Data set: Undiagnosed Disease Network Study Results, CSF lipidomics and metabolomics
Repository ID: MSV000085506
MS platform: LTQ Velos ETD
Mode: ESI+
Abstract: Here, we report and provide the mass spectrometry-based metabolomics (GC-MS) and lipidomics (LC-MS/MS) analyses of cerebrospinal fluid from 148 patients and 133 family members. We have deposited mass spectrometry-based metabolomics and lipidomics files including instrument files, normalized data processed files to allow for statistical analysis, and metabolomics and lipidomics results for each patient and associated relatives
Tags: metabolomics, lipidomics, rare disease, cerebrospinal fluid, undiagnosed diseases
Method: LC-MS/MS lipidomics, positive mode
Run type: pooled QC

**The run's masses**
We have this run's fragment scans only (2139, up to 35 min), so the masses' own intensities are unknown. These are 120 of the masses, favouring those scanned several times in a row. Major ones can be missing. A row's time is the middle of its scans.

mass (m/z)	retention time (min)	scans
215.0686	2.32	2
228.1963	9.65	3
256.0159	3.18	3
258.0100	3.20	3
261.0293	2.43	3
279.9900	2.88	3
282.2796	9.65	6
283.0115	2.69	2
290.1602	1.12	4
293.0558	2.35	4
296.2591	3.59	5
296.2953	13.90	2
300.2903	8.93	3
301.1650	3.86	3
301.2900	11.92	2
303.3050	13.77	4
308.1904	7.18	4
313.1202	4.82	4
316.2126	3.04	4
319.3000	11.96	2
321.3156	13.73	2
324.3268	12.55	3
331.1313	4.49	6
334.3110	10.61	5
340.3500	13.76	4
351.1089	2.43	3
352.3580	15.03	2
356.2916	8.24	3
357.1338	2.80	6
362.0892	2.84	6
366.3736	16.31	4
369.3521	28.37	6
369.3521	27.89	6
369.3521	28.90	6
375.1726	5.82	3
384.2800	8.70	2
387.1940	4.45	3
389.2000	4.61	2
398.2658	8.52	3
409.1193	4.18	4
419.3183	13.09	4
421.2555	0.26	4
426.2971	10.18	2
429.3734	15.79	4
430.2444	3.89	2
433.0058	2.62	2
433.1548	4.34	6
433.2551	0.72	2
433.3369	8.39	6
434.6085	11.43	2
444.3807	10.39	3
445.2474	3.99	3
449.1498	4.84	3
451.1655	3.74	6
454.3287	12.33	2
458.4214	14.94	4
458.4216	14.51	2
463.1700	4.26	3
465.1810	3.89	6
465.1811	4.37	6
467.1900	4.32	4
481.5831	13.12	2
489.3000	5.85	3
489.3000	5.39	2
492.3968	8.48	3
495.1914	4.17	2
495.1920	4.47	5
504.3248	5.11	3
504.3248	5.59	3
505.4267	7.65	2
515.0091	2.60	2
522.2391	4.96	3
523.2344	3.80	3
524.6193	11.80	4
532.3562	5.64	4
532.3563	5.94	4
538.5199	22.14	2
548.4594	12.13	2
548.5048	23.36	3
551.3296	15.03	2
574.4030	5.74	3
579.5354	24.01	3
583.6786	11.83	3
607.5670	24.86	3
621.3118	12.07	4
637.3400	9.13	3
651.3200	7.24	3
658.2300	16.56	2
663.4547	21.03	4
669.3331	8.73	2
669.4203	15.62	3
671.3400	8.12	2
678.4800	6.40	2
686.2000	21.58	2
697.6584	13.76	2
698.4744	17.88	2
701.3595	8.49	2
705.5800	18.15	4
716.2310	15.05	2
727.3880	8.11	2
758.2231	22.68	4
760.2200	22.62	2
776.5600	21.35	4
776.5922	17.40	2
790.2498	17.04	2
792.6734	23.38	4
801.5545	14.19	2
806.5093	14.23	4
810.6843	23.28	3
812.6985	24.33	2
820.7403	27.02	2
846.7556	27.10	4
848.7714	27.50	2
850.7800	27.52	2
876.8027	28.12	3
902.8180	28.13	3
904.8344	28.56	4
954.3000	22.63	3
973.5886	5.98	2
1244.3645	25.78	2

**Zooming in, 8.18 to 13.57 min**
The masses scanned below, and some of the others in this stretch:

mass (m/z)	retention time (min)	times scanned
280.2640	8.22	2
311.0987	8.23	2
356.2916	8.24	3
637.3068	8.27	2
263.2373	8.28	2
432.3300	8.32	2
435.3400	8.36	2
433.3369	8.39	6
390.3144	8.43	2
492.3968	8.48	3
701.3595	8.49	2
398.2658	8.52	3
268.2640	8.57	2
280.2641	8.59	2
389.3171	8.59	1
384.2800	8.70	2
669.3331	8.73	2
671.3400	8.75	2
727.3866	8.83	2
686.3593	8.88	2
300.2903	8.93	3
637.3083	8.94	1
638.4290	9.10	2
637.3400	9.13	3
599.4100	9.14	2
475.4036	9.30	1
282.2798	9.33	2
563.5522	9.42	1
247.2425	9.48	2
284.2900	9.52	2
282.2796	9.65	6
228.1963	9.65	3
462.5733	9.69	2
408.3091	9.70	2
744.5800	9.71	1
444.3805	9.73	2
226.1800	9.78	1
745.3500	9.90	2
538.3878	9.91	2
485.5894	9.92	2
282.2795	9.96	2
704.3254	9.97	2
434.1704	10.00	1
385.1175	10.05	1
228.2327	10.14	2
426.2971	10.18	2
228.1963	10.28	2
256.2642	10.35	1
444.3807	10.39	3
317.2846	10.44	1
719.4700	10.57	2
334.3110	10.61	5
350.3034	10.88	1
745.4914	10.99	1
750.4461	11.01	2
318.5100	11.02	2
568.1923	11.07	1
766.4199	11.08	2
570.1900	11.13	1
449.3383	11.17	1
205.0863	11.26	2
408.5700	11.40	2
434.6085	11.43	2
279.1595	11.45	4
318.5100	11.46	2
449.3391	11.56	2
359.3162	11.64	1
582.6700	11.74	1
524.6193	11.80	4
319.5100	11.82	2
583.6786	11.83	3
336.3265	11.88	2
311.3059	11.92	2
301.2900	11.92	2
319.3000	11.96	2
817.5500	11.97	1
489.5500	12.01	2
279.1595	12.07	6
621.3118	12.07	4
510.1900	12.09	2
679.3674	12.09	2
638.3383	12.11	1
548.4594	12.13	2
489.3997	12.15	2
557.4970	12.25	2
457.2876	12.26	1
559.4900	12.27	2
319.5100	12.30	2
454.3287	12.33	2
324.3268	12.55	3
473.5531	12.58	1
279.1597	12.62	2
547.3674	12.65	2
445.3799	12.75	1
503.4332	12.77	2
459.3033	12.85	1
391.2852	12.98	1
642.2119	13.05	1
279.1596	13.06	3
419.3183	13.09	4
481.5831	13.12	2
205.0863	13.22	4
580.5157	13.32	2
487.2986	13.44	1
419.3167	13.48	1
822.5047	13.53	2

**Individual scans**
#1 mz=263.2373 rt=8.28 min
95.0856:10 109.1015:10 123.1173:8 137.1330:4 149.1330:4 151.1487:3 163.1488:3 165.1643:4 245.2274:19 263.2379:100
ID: The ion is C18H31O+. Estimated probability 1.00.
Peak formulas, by exact mass:
m/z 263.2379 C18H31O+ precursor
m/z 245.2274 C18H29+
m/z 165.1643 C12H21+
m/z 163.1488 C12H19+
m/z 151.1487 C11H19+
m/z 149.1330 C11H17+
m/z 137.1330 C10H17+
m/z 123.1173 C9H15+
m/z 109.1015 C8H13+
m/z 95.0856 C7H11+

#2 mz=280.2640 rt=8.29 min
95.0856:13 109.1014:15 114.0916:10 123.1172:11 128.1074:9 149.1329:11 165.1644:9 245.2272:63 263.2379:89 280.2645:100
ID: Tentatively the lipid FA 18:2 amide (C18H33NO, [M+H]+). Estimated probability 0.65.
Peak formulas, by exact mass:
m/z 280.2645 C18H34NO+ precursor
m/z 263.2379 C18H31O+
m/z 245.2272 C18H29+
m/z 165.1644 C12H21+
m/z 149.1329 C11H17+
m/z 128.1074 C7H14NO+
m/z 123.1172 C9H15+
m/z 114.0916 C6H12NO+
m/z 109.1014 C8H13+
m/z 95.0856 C7H11+

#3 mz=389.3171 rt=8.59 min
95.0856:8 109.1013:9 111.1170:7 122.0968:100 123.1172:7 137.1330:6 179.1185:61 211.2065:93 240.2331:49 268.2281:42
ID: Ion C24H41N2O2+, likely [M+H]+ of C24H40N2O2; structure open. Estimated probability 0.97. Likely class: Carboxylic acids and derivatives.
Peak formulas, by exact mass:
m/z 268.2281 C16H30NO2+
m/z 240.2331 C15H30NO+
m/z 211.2065 C14H27O+
m/z 179.1185 C10H15N2O+
m/z 137.1330 C10H17+
m/z 123.1172 C9H15+
m/z 122.0968 C8H12N+
m/z 111.1170 C8H15+
m/z 109.1013 C8H13+
m/z 95.0856 C7H11+

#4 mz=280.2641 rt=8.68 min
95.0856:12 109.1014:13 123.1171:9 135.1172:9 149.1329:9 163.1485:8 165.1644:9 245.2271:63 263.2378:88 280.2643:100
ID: The ion is C18H34NO+. Estimated probability 1.00.
Peak formulas, by exact mass:
m/z 280.2643 C18H34NO+ precursor
m/z 263.2378 C18H31O+
m/z 245.2271 C18H29+
m/z 165.1644 C12H21+
m/z 163.1485 C12H19+
m/z 149.1329 C11H17+
m/z 135.1172 C10H15+
m/z 123.1171 C9H15+
m/z 109.1014 C8H13+
m/z 95.0856 C7H11+

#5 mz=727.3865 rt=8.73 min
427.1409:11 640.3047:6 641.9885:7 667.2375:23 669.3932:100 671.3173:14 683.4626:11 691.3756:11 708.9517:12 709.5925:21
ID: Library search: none. Formula candidates: C45H51N4O5+ 0.09.

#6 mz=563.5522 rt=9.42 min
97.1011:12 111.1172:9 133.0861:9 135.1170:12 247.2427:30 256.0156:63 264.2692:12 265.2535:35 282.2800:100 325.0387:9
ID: The ion is C36H71N2O2+. Estimated probability 1.00. Likely class: Fatty Acyls.
Peak formulas, by exact mass:
m/z 282.2800 C18H36NO+
m/z 265.2535 C18H33O+
m/z 264.2692 C18H34N+
m/z 247.2427 C18H31+
m/z 135.1170 C10H15+
m/z 111.1172 C8H15+
m/z 97.1011 C7H13+

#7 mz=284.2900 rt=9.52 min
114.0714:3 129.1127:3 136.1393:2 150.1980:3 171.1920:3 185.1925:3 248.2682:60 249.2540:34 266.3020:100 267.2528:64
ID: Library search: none. No confident formula. Mass differences fit H2O + NH3 to 249.2540, 2 H2O to 248.2682.

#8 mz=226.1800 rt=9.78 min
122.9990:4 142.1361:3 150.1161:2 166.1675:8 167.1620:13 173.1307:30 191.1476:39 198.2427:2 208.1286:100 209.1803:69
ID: Best ion formula, uncertain: C13H24NO2+. This scan alone may not settle the call. Some main peaks are unassigned, so the spectrum may be mixed.

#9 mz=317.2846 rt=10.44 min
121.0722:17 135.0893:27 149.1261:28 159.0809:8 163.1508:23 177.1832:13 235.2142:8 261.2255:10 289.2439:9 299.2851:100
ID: Best ion formula, uncertain: C22H37O+. This scan alone may not settle the call. Some main peaks are unassigned, so the spectrum may be mixed.

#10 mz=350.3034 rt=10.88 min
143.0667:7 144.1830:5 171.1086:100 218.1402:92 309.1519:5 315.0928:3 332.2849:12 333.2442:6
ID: Best ion formula, uncertain: C20H41NNaO2+. Another ion of the same compound would help confirm this.

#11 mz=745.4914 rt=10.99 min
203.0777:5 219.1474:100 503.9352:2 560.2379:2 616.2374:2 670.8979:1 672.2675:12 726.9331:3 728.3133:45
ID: Tentatively CC(C)(C)c1cc(O)ccc1Cn1c(=O)n(Cc2cc(C(C)(C)C)c(O)c(C(C)(C)C)c2)c(=O)n(Cc2cc(C(C)(C)C)c(O)c(C(C)(C)C)c2)c1=O or a related isomer (C44H61N3O6, [M+NH4]+). Another ion of the same compound would help confirm this. Estimated probability 0.51.
Peak formulas, by exact mass:
m/z 203.0777 C6H11N4O4+

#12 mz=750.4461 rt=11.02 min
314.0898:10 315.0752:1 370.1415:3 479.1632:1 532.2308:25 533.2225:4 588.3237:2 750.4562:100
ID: Elutes with scan 11, and together they fit one molecule, C44H61N3O6, as [M+NH4]+ there and [M+Na]+ here. So this ion is probably C44H61N3NaO6+.

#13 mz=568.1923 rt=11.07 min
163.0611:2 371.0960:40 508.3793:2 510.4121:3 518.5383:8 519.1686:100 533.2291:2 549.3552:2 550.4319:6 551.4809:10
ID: Reads as siloxane background ion. This scan alone may not settle the call. Estimated probability 0.93.

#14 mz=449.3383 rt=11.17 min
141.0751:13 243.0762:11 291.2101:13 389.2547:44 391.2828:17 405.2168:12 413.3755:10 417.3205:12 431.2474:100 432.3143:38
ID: Best ion formula, uncertain: C26H45N2O4+.

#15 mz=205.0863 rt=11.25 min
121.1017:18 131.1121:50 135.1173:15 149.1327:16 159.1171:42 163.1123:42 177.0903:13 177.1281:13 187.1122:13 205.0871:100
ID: Best ion formula, uncertain: C12H13O3+. This scan alone may not settle the call.

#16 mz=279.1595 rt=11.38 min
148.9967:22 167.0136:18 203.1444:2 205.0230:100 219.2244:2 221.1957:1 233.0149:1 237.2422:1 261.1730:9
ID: Best ion formula, uncertain: C16H23O4+. Some main peaks are unassigned, so the spectrum may be mixed.

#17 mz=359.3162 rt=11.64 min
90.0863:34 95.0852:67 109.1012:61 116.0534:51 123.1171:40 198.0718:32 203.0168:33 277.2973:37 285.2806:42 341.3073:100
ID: Probably MG 18:0, C21H42O4, as [M+H]+. Estimated probability 0.71.
Peak formulas, by exact mass:
m/z 341.3073 C21H41O3+
m/z 285.2806 C18H37O2+
m/z 123.1171 C9H15+
m/z 109.1012 C8H13+
m/z 95.0852 C7H11+

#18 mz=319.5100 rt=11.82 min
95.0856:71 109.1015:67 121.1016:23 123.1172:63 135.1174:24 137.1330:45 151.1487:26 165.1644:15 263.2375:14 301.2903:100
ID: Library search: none. No confident formula. By mass alone: 109.1015 C8H13+, 95.0856 C7H11+.

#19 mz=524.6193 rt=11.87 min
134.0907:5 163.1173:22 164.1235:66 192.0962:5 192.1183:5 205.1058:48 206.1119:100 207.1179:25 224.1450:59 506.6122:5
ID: Reads as inorganic or metal-containing ion. This scan alone may not settle the call. Estimated probability 0.77.

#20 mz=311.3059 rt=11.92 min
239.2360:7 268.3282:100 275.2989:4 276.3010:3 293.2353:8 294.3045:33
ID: The ion is C19H39N2O+. This scan alone may not settle the call. Some main peaks are unassigned, so the spectrum may be mixed.

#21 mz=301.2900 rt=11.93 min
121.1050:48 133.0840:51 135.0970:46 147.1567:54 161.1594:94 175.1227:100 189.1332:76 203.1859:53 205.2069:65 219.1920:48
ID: The ion is C22H37+. This scan alone may not settle the call.

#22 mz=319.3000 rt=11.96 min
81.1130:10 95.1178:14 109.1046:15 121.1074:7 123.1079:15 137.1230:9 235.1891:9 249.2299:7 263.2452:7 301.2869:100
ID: The ion is C22H39O+. This scan alone may not settle the call.

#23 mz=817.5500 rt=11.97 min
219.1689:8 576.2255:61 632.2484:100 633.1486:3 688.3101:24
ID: Best ion formula, uncertain: C48H73N4O7+. This scan alone may not settle the call. Some main peaks are unassigned, so the spectrum may be mixed.

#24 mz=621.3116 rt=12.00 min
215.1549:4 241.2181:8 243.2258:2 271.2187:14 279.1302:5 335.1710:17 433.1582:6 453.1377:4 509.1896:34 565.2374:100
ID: The ion is C33H51O7P2+. This scan alone may not settle the call.

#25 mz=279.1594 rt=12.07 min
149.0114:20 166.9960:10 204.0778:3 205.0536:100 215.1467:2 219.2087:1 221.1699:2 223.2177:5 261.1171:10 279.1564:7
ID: The ion is C16H23O4+. This scan alone may not settle the call. Some main peaks are unassigned, so the spectrum may be mixed.

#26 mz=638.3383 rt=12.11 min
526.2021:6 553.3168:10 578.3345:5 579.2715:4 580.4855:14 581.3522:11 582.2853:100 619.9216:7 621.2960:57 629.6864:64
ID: Best ion formula, uncertain: C33H54NO7P2+. Another ion of the same compound would help confirm this.

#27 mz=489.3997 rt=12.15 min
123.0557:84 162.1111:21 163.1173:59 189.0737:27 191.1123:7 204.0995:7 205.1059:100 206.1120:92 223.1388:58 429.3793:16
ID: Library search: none. No confident formula. Mass differences fit C2H4O2 to 429.3793. By mass alone: 123.0557 C6H7N2O+.

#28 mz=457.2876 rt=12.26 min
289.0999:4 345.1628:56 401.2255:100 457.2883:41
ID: Ion C28H42O3P+, likely [M+H]+ of C28H41O3P; structure open. Estimated probability 0.71.
Peak formulas, by exact mass:
m/z 457.2883 C28H42O3P+ precursor
m/z 401.2255 C24H34O3P+
m/z 345.1628 C20H26O3P+
Possible structures for C28H41O3P [M+H]+ (probability):
CC(C)(C)c1cc(C(C)(C)C)c2op(O)oc3c(C(C)(C)C)cc(C(C)(C)C)cc3c2c1 0.27
not listed 0.73

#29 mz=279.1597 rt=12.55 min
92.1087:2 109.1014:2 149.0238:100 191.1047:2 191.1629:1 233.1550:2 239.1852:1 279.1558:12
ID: Tentatively Dibutyl phthalate, CCCCOC(=O)c1ccccc1C(=O)OCCCC or a related isomer (C16H22O4, [M+H]+). Estimated probability 0.52. Likely class: Benzene and substituted derivatives.
Peak formulas, by exact mass:
m/z 149.0238 C8H5O3+

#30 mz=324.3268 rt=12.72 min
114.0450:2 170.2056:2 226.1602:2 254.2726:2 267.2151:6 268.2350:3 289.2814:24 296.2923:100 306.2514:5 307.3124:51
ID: The ion is C21H42NO+. This scan alone may not settle the call.

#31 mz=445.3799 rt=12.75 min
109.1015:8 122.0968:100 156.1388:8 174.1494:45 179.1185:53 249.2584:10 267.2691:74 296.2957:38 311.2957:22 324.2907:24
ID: Ion C28H49N2O2+, likely [M+H]+ of C28H48N2O2; structure open. Estimated probability 0.84. Likely class: Carboxylic acids and derivatives.
Peak formulas, by exact mass:
m/z 324.2907 C20H38NO2+
m/z 311.2957 C20H39O2+
m/z 296.2957 C19H38NO+
m/z 267.2691 C18H35O+
m/z 249.2584 C18H33+
m/z 179.1185 C10H15N2O+
m/z 174.1494 C9H20NO2+
m/z 156.1388 C9H18NO+
m/z 122.0968 C8H12N+
m/z 109.1015 C8H13+

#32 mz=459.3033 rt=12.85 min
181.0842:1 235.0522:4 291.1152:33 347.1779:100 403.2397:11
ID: Best ion formula, uncertain: C28H44O3P+. Estimated probability 0.78. Likely class: Benzene and substituted derivatives.
Peak formulas, by exact mass:
m/z 403.2397 C24H36O3P+
m/z 347.1779 C20H28O3P+
m/z 291.1152 C16H20O3P+
Possible structures for C28H43O3P [M+H]+ (probability):
bis(2,4-ditert-butylphenyl) hydrogen phosphite, CC(C)(C)c1ccc(OP(O)Oc2ccc(C(C)(C)C)cc2C(C)(C)C)c(C(C)(C)C)c1 0.45
not listed 0.55

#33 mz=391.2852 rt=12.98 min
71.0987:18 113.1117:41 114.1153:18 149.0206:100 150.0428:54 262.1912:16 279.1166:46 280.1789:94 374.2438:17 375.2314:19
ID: Best ion formula, uncertain: C24H39O4+. This scan alone may not settle the call. Some main peaks are unassigned, so the spectrum may be mixed.

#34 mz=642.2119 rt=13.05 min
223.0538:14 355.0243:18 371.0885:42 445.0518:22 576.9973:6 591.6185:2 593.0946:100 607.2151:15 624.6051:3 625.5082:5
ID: Reads as siloxane background ion. This scan alone may not settle the call. Estimated probability 0.93.

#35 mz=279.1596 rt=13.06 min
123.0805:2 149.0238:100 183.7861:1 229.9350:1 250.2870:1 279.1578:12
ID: Ion C16H23O4+, likely [M+H]+ of C16H22O4; structure open. Estimated probability 0.86. Likely class: Benzene and substituted derivatives.
Peak formulas, by exact mass:
m/z 279.1578 C16H23O4+ precursor
m/z 149.0238 C8H5O3+

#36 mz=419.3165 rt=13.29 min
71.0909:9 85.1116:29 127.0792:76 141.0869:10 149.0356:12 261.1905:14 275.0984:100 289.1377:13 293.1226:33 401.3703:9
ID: The ion is C26H43O4+. This scan alone may not settle the call. Some main peaks are unassigned, so the spectrum may be mixed.

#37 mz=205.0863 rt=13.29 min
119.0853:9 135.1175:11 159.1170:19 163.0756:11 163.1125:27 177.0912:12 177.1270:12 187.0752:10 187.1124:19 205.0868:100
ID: Best ion formula, uncertain: C12H13O3+. This scan alone may not settle the call.

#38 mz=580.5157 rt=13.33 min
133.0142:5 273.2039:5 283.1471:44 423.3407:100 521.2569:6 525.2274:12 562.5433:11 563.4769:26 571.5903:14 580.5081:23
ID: Best ion formula, uncertain: C32H70NO7+. This scan alone may not settle the call. Some main peaks are unassigned, so the spectrum may be mixed.

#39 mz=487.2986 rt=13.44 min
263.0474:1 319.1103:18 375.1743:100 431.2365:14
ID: Tentatively CC(C)(C)c1cc2c(c(C(C)(C)C)c1)OP(=O)(O)Oc1c(cc(C(C)(C)C)cc1C(C)(C)C)C2 (C29H43O4P, [M+H]+). Estimated probability 0.54. Likely class: Organic phosphoric acids and derivatives.
Peak formulas, by exact mass:
m/z 431.2365 C25H36O4P+
m/z 375.1743 C21H28O4P+
m/z 319.1103 C17H20O4P+
Possible structures for C29H43O4P [M+H]+ (probability):
CC(C)(C)c1cc2c(c(C(C)(C)C)c1)OP(=O)(O)Oc1c(cc(C(C)(C)C)cc1C(C)(C)C)C2 0.54
CC(C)(C)c1ccc2c(C(C)(C)C)c1Cc1c(C(C)(C)C)ccc(c1C(C)(C)C)OP(=O)(O)O2 0.04
COP1(=O)Oc2c(cc(C(C)(C)C)cc2C(C)(C)C)-c2cc(C(C)(C)C)cc(C(C)(C)C)c2O1 0.04
CC(C)(C)c1cc2c(c(C(C)(C)C)c1)Cc1c(cc(C(C)(C)C)cc1C(C)(C)C)OP(=O)(O)O2 0.04
not listed 0.34

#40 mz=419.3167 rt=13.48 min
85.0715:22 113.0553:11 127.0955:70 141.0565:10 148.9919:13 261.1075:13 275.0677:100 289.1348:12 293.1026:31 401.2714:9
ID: The ion is C26H43O4+. This scan alone may not settle the call. Some main peaks are unassigned, so the spectrum may be mixed.

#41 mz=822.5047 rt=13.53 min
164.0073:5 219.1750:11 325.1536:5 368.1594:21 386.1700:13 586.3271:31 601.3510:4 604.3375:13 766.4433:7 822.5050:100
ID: Ion C48H69N3NaO7+, likely [M+Na]+ of C48H69N3O7; structure open. Estimated probability 0.89.
Peak formulas, by exact mass:
m/z 822.5050 C48H69N3NaO7+ precursor
m/z 766.4433 C44H61N3NaO7+
m/z 604.3375 C33H47N3NaO6+
m/z 601.3510 C36H50NaO6+
m/z 386.1700 C18H25N3NaO5+
m/z 368.1594 C18H23N3NaO4+
m/z 325.1536 C17H22N2NaO3+
m/z 219.1750 C15H23O+
m/z 164.0073 C4H3N3NaO3+
Possible structures for C48H69N3O7 [M+Na]+ (probability):
CC(C)(C)c1cc(Cn2c(=O)n(Cc3cc(C(C)(C)C)c(O)c(C(C)(C)C)c3)c(=O)n(Cc3cc(C(C)(C)C)c(O)c(C(C)(C)CO)c3)c2=O)cc(C(C)(C)C)c1O (in silico) 0.07
CC(C)(C)c1cc(Cn2c(=O)n(Cc3cc(C(C)(C)C)c(O)c(C(C)(C)C)c3)c(=O)n(C(O)c3cc(C(C)(C)C)c(O)c(C(C)(C)C)c3)c2=O)cc(C(C)(C)C)c1O (in silico) 0.04
CC(C)(C)c1cc(Cn2c(=O)n(Cc3cc(C(C)(C)C)c(O)c(C(C)(C)C)c3)c(=O)n(Cc3cc(C(C)(C)C)c(O)c(C(C)(C)C)c3O)c2=O)cc(C(C)(C)C)c1O (in silico) 0.04
not listed 0.85

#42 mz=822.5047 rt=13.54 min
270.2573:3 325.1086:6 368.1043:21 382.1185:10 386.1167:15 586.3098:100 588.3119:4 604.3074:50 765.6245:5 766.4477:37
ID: Best ion formula, uncertain: C48H69N3NaO7+. This scan alone may not settle the call.

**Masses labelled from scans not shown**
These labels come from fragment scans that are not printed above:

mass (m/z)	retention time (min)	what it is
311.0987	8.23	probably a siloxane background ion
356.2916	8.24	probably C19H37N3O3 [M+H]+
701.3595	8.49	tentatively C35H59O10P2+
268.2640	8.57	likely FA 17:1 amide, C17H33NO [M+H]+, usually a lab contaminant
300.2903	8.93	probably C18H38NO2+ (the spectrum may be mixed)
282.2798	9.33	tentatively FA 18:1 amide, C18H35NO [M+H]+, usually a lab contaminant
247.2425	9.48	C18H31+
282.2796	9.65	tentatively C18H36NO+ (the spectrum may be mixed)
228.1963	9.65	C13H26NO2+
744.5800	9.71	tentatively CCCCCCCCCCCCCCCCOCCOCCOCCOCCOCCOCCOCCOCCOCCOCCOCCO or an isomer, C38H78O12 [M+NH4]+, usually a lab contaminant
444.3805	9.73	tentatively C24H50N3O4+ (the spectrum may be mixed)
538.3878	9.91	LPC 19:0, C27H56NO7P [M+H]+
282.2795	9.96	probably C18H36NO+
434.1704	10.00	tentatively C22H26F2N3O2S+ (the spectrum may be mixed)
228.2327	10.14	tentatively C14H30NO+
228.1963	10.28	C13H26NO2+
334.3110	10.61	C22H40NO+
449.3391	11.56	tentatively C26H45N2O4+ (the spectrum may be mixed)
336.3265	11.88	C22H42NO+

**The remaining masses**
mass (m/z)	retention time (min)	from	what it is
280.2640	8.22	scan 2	tentatively FA 18:2 amide, C18H33NO [M+H]+
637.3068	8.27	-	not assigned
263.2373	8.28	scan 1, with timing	probably [M+H-NH3]+ of the molecule that gives 280.2640 (tentatively FA 18:2 amide)
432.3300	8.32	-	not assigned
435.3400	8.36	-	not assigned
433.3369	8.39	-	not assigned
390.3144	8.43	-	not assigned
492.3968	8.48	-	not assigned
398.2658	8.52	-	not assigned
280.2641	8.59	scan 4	C18H34NO+
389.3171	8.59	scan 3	probably C24H40N2O2 [M+H]+
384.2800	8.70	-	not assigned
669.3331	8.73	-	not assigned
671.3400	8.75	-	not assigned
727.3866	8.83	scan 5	not assigned
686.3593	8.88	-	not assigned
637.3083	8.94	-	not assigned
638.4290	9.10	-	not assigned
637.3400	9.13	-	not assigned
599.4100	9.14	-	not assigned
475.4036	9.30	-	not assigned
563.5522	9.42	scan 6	C36H71N2O2+
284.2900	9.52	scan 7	not assigned
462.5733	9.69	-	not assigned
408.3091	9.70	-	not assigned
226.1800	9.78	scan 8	tentatively C13H24NO2+ (the spectrum may be mixed)
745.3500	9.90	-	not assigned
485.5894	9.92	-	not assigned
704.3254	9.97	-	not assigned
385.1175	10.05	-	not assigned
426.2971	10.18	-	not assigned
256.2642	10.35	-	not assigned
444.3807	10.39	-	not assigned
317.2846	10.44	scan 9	tentatively C22H37O+ (the spectrum may be mixed)
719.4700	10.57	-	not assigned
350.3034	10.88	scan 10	tentatively C20H41NNaO2+
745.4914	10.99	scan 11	tentatively CC(C)(C)c1cc(O)ccc1Cn1c(=O)n(Cc2cc(C(C)(C)C)c(O)c(C(C)(C)C)c2)c(=O)n(Cc2cc(C(C)(C)C)c(O)c(C(C)(C)C)c2)c1=O or an isomer, C44H61N3O6 [M+NH4]+, usually a lab contaminant
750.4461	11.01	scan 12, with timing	probably [M+Na]+ of the molecule that gives 745.4914 (C44H61N3O6), usually a lab contaminant
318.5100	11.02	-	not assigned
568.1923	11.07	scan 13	probably a siloxane background ion
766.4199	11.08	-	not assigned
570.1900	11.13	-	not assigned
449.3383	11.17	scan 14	tentatively C26H45N2O4+
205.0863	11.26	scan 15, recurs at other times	tentatively C12H13O3+ (perhaps background, or a peak's tail)
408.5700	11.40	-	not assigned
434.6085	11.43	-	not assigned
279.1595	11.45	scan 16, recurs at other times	tentatively C16H23O4+ (the spectrum may be mixed) (perhaps background, or a peak's tail)
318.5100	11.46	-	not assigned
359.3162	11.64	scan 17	likely MG 18:0, C21H42O4 [M+H]+
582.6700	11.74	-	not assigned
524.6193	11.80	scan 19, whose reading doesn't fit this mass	not assigned
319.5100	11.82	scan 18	not assigned
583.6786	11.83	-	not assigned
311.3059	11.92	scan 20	probably C19H39N2O+ (the spectrum may be mixed)
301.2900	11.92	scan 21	probably C22H37+
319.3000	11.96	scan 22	probably C22H39O+
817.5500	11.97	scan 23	tentatively C48H73N4O7+ (the spectrum may be mixed)
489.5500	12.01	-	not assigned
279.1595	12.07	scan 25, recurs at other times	probably C16H23O4+ (the spectrum may be mixed) (perhaps background, or a peak's tail)
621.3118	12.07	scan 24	probably C33H51O7P2+
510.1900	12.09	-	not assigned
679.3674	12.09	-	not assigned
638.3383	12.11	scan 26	tentatively C33H54NO7P2+
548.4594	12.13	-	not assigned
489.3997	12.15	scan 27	not assigned
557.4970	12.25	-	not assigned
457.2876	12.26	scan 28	probably C28H41O3P [M+H]+
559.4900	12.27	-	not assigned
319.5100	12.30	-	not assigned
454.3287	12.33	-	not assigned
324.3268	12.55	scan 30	probably C21H42NO+
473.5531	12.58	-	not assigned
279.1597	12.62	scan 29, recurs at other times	tentatively Dibutyl phthalate or an isomer, C16H22O4 [M+H]+, usually a lab contaminant (perhaps background, or a peak's tail)
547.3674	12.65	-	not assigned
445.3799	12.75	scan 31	probably C28H48N2O2 [M+H]+
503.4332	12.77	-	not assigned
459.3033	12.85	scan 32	tentatively C28H44O3P+
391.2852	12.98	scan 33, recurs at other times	tentatively C24H39O4+ (the spectrum may be mixed) (perhaps background, or a peak's tail)
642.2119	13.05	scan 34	probably a siloxane background ion
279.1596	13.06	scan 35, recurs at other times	probably C16H22O4 [M+H]+ (perhaps background, or a peak's tail)
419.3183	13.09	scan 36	probably C26H43O4+ (the spectrum may be mixed)
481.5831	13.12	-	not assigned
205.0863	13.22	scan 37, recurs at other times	tentatively C12H13O3+ (perhaps background, or a peak's tail)
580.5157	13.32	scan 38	tentatively C32H70NO7+ (the spectrum may be mixed)
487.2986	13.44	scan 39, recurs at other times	tentatively CC(C)(C)c1cc2c(c(C(C)(C)C)c1)OP(=O)(O)Oc1c(cc(C(C)(C)C)cc1C(C)(C)C)C2, C29H43O4P [M+H]+, usually a lab contaminant (perhaps background, or a peak's tail)
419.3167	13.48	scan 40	probably C26H43O4+ (the spectrum may be mixed)
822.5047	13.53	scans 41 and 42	probably C48H69N3O7 [M+Na]+

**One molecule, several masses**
- At 8.22 min, 2 masses probably come from one molecule, tentatively FA 18:2 amide (C18H33NO): 280.2640 [M+H]+ and 263.2373 [M+H-NH3]+.
- At 10.99 min, 2 masses probably come from one molecule, tentatively CC(C)(C)c1cc(O)ccc1Cn1c(=O)n(Cc2cc(C(C)(C)C)c(O)c(C(C)(C)C)c2)c(=O)n(Cc2cc(C(C)(C)C)c(O)c(C(C)(C)C)c2)c1=O or an isomer (C44H61N3O6), usually a lab contaminant: 745.4914 [M+NH4]+ and 750.4461 [M+Na]+.